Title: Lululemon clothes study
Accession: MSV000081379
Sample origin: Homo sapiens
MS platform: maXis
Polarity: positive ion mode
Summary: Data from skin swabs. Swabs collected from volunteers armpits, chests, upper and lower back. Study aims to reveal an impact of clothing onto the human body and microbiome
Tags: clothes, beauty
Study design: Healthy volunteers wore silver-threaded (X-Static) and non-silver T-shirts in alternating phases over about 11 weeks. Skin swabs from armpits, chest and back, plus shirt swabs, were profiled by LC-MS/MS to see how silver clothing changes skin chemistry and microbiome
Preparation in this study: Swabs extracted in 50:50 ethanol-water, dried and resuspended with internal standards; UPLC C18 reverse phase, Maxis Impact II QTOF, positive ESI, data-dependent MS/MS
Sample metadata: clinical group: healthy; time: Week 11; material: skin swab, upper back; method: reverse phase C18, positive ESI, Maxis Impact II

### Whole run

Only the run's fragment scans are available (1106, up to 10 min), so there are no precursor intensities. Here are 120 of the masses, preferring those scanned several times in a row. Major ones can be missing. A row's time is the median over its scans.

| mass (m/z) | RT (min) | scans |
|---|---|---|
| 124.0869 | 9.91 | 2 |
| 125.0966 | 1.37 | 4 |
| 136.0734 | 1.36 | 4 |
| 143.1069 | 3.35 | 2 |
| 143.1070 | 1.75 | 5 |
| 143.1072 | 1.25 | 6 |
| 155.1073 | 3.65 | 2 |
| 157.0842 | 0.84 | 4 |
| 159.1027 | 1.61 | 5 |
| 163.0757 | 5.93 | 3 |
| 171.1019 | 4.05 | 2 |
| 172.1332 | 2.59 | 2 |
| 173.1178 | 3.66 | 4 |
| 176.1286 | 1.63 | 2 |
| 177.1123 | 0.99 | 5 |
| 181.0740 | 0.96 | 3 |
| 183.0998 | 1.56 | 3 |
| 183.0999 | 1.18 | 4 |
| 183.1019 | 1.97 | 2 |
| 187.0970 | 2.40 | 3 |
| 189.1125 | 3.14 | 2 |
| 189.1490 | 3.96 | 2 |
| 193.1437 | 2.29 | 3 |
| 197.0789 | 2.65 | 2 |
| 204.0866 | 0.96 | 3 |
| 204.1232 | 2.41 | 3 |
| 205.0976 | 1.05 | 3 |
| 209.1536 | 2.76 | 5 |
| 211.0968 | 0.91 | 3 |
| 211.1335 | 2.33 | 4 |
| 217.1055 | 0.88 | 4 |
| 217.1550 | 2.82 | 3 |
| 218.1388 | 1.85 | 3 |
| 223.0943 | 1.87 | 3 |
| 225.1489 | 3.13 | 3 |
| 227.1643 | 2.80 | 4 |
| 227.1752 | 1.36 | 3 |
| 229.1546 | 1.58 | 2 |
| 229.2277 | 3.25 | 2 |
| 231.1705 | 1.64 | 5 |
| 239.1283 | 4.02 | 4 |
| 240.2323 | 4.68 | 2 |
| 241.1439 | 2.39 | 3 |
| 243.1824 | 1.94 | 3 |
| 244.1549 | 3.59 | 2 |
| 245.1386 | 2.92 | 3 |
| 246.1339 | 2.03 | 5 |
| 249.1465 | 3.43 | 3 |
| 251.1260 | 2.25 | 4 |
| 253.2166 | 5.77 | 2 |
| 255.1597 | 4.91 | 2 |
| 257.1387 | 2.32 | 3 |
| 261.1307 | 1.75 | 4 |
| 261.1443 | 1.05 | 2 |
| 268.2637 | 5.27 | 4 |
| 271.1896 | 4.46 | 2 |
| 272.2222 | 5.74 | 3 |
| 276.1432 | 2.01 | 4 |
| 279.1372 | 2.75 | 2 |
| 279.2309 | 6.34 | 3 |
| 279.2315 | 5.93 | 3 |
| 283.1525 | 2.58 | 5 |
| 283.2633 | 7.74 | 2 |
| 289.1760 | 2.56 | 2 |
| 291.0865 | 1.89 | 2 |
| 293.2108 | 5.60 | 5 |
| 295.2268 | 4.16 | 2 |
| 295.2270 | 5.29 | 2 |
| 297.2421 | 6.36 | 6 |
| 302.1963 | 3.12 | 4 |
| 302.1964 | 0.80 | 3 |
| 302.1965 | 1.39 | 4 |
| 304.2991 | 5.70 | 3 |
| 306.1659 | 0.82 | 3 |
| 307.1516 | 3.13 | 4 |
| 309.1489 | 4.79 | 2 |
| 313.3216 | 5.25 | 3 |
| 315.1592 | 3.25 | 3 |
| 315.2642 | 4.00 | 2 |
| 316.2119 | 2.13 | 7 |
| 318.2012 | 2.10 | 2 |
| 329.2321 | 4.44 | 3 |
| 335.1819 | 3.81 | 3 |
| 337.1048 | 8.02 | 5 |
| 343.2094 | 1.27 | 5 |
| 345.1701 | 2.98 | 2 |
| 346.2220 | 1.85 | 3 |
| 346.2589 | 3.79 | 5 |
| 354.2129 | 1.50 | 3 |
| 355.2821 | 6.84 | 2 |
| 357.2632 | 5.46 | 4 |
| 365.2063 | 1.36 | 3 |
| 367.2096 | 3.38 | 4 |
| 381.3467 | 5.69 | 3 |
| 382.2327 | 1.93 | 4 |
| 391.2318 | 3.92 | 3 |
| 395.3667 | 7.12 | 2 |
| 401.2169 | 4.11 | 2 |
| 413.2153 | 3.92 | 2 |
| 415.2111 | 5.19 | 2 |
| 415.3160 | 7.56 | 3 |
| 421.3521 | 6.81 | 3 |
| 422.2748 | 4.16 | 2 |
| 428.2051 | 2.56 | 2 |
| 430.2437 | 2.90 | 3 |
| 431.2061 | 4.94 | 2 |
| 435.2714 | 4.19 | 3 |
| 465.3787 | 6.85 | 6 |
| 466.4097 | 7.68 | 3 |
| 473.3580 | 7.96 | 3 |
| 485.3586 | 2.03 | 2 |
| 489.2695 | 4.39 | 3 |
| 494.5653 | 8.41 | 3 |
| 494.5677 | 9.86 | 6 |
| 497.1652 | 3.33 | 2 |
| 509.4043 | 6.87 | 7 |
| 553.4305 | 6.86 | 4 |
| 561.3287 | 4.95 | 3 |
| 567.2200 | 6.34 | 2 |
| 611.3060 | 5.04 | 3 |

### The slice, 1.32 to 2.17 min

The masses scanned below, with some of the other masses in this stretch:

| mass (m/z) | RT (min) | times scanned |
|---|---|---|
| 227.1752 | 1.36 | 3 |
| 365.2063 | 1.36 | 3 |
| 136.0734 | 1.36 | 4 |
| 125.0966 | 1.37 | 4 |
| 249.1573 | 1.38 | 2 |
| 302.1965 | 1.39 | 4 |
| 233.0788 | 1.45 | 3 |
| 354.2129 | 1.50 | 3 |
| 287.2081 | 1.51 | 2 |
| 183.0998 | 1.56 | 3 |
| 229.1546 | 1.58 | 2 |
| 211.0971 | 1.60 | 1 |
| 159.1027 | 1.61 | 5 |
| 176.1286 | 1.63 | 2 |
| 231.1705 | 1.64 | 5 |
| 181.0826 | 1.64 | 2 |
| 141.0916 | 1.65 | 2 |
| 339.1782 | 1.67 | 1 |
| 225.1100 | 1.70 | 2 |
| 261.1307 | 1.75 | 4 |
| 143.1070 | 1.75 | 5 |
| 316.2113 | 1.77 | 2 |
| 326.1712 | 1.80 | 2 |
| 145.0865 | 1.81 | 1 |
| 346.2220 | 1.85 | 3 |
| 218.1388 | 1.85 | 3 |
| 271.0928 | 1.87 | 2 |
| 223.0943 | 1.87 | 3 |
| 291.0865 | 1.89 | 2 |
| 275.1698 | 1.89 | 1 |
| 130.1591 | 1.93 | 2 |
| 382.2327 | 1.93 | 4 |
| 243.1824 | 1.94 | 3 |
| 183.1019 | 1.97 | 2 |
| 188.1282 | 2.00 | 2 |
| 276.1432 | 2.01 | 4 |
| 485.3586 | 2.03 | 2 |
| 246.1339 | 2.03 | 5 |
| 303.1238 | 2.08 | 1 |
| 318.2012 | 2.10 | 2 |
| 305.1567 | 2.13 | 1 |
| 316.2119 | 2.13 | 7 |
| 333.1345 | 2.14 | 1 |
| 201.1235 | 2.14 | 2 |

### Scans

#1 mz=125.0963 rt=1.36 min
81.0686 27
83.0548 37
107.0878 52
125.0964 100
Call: Likely formula C8H12O ([M+H]+, ion C8H13O+).

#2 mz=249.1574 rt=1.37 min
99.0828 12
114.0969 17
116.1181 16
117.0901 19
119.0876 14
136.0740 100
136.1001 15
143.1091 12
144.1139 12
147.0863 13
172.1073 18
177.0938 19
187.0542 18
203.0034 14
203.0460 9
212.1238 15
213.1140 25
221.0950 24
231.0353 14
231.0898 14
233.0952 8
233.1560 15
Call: Ion formula C12H22N2NaO2+; adduct and structure open. A better scan would help confirm this.

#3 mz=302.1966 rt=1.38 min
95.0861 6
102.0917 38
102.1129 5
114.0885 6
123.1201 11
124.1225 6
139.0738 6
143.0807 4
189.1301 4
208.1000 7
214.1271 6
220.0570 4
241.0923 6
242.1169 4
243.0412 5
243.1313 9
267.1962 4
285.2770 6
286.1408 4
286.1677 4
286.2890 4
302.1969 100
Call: Ion formula C15H28NO5+; adduct and structure open. A better scan would help confirm this.

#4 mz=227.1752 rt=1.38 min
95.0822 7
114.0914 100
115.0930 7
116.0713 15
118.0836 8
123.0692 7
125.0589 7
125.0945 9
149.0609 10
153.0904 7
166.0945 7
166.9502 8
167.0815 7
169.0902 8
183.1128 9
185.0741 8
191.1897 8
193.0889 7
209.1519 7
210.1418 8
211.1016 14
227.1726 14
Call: Ion formula probably C12H23N2O2+.
Fragment ions:
- 114.0914 C6H12NO+
- 116.0713 C5H10NO2+
- 125.0589 C7H9O2+
- 125.0945 C8H13O+
- 153.0904 C9H13O2+ (C3H10N2 lost)
- 183.1128 C9H15N2O2+ (C3H8 lost)

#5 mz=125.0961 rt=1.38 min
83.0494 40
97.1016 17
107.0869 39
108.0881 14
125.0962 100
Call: Likely formula C8H12O ([M+H]+, ion C8H13O+).
Fragment ions:
- 83.0494 C5H7O+ (C3H6 lost)
- 97.1016 C7H13+ (CO lost)
- 107.0869 C8H11+ (H2O lost)
- 125.0962 C8H13O+ (precursor)
Ranked candidates for C8H12O [M+H]+:
- 2,4-Octadienal, CCCC=CC=CC=O (25%)
- 2,3-Dimethyl-2-cyclohexen-1-one, CC1=C(C)C(=O)CCC1 (16%)
- 2-propan-2-ylcyclopent-2-en-1-one, CC(C)C1=CCCC1=O (13%)
- none of these (46%)

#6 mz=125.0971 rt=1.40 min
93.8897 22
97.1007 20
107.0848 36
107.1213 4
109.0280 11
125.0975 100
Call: Ion formula probably C8H13O+.
Fragment ions:
- 97.1007 C7H13+ (CO lost)
- 107.0848 C8H11+ (H2O lost)
- 125.0975 C8H13O+ (precursor)
Ranked candidates for C8H12O [M+H]+:
- 2,3-Dimethyl-2-cyclohexen-1-one, CC1=C(C)C(=O)CCC1 (9%)
- 3,4,4-Trimethyl-2-cyclopenten-1-one, CC1=CC(=O)CC1(C)C (4%)
- 5-methylhepta-4,6-dien-3-one, C=CC(C)=CC(=O)CC (3%)
- none of these (84%)

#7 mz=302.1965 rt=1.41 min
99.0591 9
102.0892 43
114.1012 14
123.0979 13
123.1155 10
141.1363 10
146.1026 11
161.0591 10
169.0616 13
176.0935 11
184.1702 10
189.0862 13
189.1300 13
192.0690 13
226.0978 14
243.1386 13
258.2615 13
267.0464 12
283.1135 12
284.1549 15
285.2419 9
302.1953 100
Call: Ion formula probably C15H28NO5+. A better scan would help confirm this.

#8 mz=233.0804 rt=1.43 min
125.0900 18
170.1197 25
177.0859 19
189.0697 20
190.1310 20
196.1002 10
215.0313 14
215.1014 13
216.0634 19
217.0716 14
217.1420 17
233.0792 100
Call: Ion formula probably C11H14NaO4+. A better scan would help confirm this. Much of the strong signal is not assigned to this ion.

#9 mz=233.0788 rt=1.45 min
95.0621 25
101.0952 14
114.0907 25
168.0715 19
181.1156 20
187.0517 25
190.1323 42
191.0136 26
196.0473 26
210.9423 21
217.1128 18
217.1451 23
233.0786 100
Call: Ion formula probably C11H14NaO4+. A better scan would help confirm this.

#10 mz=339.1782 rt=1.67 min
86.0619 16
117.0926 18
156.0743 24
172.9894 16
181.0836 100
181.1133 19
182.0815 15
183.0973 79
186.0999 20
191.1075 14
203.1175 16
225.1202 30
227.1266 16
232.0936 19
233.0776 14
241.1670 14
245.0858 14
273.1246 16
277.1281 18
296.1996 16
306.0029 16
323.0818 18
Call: By mass alone: 117.0926 C6H13O2+, 86.0619 C4H8NO+.

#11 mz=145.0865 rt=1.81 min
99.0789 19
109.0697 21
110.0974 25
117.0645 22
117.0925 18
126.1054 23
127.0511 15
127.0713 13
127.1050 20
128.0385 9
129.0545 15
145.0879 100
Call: Ion formula probably C7H13O3+. A better scan would help confirm this.

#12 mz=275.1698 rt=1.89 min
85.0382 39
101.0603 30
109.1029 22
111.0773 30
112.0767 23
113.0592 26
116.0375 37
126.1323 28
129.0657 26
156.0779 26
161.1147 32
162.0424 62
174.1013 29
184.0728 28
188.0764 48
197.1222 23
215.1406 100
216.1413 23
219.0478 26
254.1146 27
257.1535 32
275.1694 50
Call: Precursor loses C6H6 to 197.1222. By mass alone: 109.1029 C8H13+, 85.0382 C3H5N2O+.

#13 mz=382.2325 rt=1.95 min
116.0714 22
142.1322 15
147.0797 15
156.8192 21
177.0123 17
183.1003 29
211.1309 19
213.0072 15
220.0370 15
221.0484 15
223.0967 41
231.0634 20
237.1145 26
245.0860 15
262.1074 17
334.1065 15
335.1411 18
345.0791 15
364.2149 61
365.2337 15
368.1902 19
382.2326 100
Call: By mass alone: 142.1322 C7H16N3+, 116.0714 C5H10NO2+.

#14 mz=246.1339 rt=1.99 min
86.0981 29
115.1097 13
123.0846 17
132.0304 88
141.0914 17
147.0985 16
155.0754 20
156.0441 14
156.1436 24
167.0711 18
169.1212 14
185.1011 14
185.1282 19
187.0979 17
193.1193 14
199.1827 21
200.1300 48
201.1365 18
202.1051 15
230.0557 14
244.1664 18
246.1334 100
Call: Ion formula probably C11H20NO5+. A better scan would help confirm this.

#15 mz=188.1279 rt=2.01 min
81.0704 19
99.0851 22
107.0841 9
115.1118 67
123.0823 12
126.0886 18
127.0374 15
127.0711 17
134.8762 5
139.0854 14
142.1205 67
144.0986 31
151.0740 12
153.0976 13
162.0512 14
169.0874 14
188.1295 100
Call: Ion formula probably C9H18NO3+.

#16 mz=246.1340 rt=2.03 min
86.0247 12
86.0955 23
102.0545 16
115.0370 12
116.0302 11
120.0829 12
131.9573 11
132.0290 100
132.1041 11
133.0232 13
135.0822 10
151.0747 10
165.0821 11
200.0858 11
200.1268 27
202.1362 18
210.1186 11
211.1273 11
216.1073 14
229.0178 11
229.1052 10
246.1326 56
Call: Likely formula C11H19NO5 ([M+H]+, ion C11H20NO5+). A better scan would help confirm this.
Fragment ions:
- 86.0247 C3H4NO2+
- 86.0955 C5H12N+
- 102.0545 C4H8NO2+
- 132.0290 C4H6NO4+
- 135.0822 C9H11O+
- 151.0747 C9H11O2+
- 200.1268 C10H18NO3+ (CH2O2 lost)
- 229.1052 C11H17O5+ (NH3 lost)
- 246.1326 C11H20NO5+ (precursor)

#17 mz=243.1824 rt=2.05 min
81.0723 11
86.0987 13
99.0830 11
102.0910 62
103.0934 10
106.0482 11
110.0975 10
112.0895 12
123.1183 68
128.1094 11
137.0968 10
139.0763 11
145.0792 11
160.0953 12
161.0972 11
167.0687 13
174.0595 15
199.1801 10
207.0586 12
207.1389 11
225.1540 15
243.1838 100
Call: By mass alone: 123.1183 C9H15+, 110.0975 C7H12N+.

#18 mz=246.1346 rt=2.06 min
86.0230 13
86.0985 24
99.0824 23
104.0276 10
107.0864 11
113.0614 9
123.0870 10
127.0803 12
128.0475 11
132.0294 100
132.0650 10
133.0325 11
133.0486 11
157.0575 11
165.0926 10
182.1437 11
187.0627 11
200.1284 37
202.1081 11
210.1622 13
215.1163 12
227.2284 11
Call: Ion formula probably C11H20NO5+. A better scan would help confirm this.
Fragment ions:
- 86.0230 C3H4NO2+
- 99.0824 C6H11O+
- 107.0864 C8H11+
- 113.0614 C6H9O2+
- 132.0294 C4H6NO4+
- 132.0650 C5H10NO3+
- 133.0486 C5H9O4+
- 165.0926 C10H13O2+
- 200.1284 C10H18NO3+ (CH2O2 lost)
- 202.1081 C9H16NO4+ (C2H4O lost)

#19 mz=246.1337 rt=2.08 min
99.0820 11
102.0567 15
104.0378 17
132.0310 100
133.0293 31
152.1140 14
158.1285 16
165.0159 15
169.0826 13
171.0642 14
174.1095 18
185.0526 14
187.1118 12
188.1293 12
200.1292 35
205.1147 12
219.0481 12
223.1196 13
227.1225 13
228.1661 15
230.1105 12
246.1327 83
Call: Ion formula probably C11H20NO5+. A better scan would help confirm this.

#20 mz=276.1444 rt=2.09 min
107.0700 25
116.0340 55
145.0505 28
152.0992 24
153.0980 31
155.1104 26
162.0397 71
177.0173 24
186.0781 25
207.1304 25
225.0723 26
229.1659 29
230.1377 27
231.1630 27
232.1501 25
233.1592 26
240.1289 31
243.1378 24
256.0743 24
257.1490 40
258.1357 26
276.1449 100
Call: Precursor loses H2O to 258.1357, CH2O2 to 230.1377. By mass alone: 116.0340 C4H6NO3+, 107.0700 C4H11O3+.

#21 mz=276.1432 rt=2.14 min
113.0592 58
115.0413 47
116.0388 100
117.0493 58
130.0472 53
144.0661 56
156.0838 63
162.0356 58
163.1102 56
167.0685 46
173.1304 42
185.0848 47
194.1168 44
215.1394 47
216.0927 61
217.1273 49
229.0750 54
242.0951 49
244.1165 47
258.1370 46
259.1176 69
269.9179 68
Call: Ion formula probably C12H22NO6+. A better scan would help confirm this.

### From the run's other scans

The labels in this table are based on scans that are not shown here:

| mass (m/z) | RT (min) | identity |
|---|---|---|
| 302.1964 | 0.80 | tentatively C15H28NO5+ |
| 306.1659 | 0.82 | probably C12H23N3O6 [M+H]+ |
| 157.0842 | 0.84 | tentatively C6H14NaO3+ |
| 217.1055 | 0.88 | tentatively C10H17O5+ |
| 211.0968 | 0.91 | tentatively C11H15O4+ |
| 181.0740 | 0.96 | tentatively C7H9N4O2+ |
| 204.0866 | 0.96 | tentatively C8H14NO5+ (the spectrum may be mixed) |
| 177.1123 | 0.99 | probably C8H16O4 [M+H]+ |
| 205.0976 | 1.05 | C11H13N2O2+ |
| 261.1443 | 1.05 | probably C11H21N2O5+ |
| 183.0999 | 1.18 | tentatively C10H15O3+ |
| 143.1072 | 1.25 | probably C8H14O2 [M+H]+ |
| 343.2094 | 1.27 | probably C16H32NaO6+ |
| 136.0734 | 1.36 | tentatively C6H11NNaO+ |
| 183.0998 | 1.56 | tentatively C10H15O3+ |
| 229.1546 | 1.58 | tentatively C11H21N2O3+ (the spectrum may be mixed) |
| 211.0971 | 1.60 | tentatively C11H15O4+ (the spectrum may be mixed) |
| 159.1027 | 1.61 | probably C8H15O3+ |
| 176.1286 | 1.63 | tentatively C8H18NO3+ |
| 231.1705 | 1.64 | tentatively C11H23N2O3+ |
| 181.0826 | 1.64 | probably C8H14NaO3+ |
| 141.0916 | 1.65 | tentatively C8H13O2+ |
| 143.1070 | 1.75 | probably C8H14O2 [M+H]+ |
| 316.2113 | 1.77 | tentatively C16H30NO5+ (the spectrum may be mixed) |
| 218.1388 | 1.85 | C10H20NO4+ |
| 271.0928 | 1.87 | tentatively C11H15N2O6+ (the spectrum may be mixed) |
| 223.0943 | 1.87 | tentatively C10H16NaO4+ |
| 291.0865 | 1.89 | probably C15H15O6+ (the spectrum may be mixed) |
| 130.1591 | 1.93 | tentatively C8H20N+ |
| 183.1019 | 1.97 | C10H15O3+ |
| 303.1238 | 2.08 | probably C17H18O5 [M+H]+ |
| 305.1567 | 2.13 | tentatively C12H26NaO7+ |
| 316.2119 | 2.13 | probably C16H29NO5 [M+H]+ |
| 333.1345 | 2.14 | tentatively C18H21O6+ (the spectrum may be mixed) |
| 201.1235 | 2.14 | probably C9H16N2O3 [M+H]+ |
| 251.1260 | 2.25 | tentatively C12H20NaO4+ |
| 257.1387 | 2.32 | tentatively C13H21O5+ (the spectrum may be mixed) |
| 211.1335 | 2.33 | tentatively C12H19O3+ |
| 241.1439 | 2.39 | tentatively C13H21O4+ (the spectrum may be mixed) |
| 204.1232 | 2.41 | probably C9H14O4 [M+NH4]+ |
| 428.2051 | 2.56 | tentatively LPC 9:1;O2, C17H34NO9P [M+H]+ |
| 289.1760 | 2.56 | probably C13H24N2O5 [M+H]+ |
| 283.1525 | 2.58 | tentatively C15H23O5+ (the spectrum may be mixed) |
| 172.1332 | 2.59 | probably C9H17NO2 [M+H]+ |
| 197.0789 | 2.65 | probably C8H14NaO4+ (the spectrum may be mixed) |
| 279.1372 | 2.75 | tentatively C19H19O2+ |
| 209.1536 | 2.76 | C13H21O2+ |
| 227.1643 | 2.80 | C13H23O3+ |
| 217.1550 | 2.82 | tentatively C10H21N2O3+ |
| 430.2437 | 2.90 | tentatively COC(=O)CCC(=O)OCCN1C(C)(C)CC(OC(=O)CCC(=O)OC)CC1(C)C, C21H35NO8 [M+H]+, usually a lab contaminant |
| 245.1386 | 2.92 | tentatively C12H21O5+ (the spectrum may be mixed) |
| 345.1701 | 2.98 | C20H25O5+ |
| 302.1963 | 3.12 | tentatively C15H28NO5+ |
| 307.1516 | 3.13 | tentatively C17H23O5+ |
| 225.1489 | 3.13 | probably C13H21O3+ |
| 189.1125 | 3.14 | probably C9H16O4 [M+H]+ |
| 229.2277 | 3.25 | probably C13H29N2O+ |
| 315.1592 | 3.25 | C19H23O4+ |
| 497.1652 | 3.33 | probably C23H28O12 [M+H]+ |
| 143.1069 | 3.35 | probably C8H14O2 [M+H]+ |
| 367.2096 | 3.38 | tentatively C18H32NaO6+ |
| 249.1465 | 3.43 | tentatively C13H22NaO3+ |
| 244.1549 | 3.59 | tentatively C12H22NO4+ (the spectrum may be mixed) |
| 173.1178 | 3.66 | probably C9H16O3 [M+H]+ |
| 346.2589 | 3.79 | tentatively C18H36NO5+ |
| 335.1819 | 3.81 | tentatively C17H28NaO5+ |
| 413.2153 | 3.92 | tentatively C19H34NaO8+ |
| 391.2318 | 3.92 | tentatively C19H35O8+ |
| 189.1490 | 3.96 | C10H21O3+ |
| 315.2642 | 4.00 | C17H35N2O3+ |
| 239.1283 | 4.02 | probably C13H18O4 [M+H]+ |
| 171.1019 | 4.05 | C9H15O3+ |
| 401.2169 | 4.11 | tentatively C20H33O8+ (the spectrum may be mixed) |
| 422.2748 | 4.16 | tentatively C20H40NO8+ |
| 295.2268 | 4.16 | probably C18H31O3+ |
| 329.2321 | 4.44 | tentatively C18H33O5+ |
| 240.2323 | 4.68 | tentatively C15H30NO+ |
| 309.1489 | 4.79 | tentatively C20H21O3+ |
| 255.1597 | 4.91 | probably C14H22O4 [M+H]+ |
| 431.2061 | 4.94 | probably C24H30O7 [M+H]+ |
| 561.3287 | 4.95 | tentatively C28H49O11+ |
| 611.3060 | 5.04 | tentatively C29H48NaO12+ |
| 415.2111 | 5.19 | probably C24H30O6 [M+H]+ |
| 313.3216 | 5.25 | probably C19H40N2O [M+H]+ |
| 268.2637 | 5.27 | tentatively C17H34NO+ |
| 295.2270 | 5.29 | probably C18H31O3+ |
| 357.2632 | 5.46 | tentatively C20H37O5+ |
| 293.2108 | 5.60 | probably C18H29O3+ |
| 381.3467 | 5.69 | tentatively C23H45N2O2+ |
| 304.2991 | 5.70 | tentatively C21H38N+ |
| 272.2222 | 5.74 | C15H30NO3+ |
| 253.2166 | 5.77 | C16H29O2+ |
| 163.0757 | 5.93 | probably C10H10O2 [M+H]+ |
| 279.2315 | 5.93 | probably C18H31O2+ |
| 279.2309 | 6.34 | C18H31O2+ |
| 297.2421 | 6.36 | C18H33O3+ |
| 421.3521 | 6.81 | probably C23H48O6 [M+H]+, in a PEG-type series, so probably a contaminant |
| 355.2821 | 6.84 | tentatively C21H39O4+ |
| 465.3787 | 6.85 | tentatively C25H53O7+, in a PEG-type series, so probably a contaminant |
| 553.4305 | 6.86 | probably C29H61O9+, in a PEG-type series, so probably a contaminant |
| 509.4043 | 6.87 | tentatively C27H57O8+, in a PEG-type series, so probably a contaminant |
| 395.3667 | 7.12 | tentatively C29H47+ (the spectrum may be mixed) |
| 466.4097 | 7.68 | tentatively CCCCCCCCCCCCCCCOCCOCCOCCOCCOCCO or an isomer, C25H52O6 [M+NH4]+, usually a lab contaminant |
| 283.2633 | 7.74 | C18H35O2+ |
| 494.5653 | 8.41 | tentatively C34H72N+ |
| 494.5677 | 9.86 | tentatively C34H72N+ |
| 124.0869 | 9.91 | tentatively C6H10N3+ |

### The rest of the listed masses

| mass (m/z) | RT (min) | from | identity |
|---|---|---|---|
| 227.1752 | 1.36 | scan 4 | tentatively C12H23N2O2+ |
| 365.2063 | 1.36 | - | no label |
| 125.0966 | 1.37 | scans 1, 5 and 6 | probably C8H12O [M+H]+ |
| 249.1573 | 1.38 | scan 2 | probably C12H22N2NaO2+ |
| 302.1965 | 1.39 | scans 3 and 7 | probably C15H28NO5+ |
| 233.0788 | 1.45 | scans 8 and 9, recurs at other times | tentatively C11H14NaO4+ (the spectrum may be mixed) (perhaps background, or a peak's tail) |
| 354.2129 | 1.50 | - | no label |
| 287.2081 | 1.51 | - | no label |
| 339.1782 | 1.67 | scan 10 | no label |
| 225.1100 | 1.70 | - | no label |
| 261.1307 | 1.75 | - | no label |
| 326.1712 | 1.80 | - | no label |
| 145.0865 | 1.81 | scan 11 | tentatively C7H13O3+ |
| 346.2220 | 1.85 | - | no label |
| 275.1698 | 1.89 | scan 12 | no label |
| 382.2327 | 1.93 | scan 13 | no label |
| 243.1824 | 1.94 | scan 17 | no label |
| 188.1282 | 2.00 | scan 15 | tentatively C9H18NO3+ |
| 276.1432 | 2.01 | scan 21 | tentatively C12H22NO6+ |
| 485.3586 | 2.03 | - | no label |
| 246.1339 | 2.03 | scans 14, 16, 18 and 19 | probably C11H19NO5 [M+H]+ |
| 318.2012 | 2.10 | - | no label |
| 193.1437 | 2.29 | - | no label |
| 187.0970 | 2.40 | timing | probably [M+H]+ of the molecule that gives 204.1232 (C9H14O4) |
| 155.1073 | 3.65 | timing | probably [M+H-H2O]+ of the molecule that gives 173.1178 (C9H16O3) |
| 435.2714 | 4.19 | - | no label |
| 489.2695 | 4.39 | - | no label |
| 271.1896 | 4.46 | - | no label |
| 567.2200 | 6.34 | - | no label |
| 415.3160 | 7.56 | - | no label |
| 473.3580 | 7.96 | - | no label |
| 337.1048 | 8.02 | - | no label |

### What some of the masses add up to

- At 2.41 min, 2 masses probably come from one molecule, C9H14O4: 204.1232 [M+NH4]+ and 187.0970 [M+H]+.
- At 3.66 min, 2 masses probably come from one molecule, C9H16O3: 173.1178 [M+H]+ and 155.1073 [M+H-H2O]+.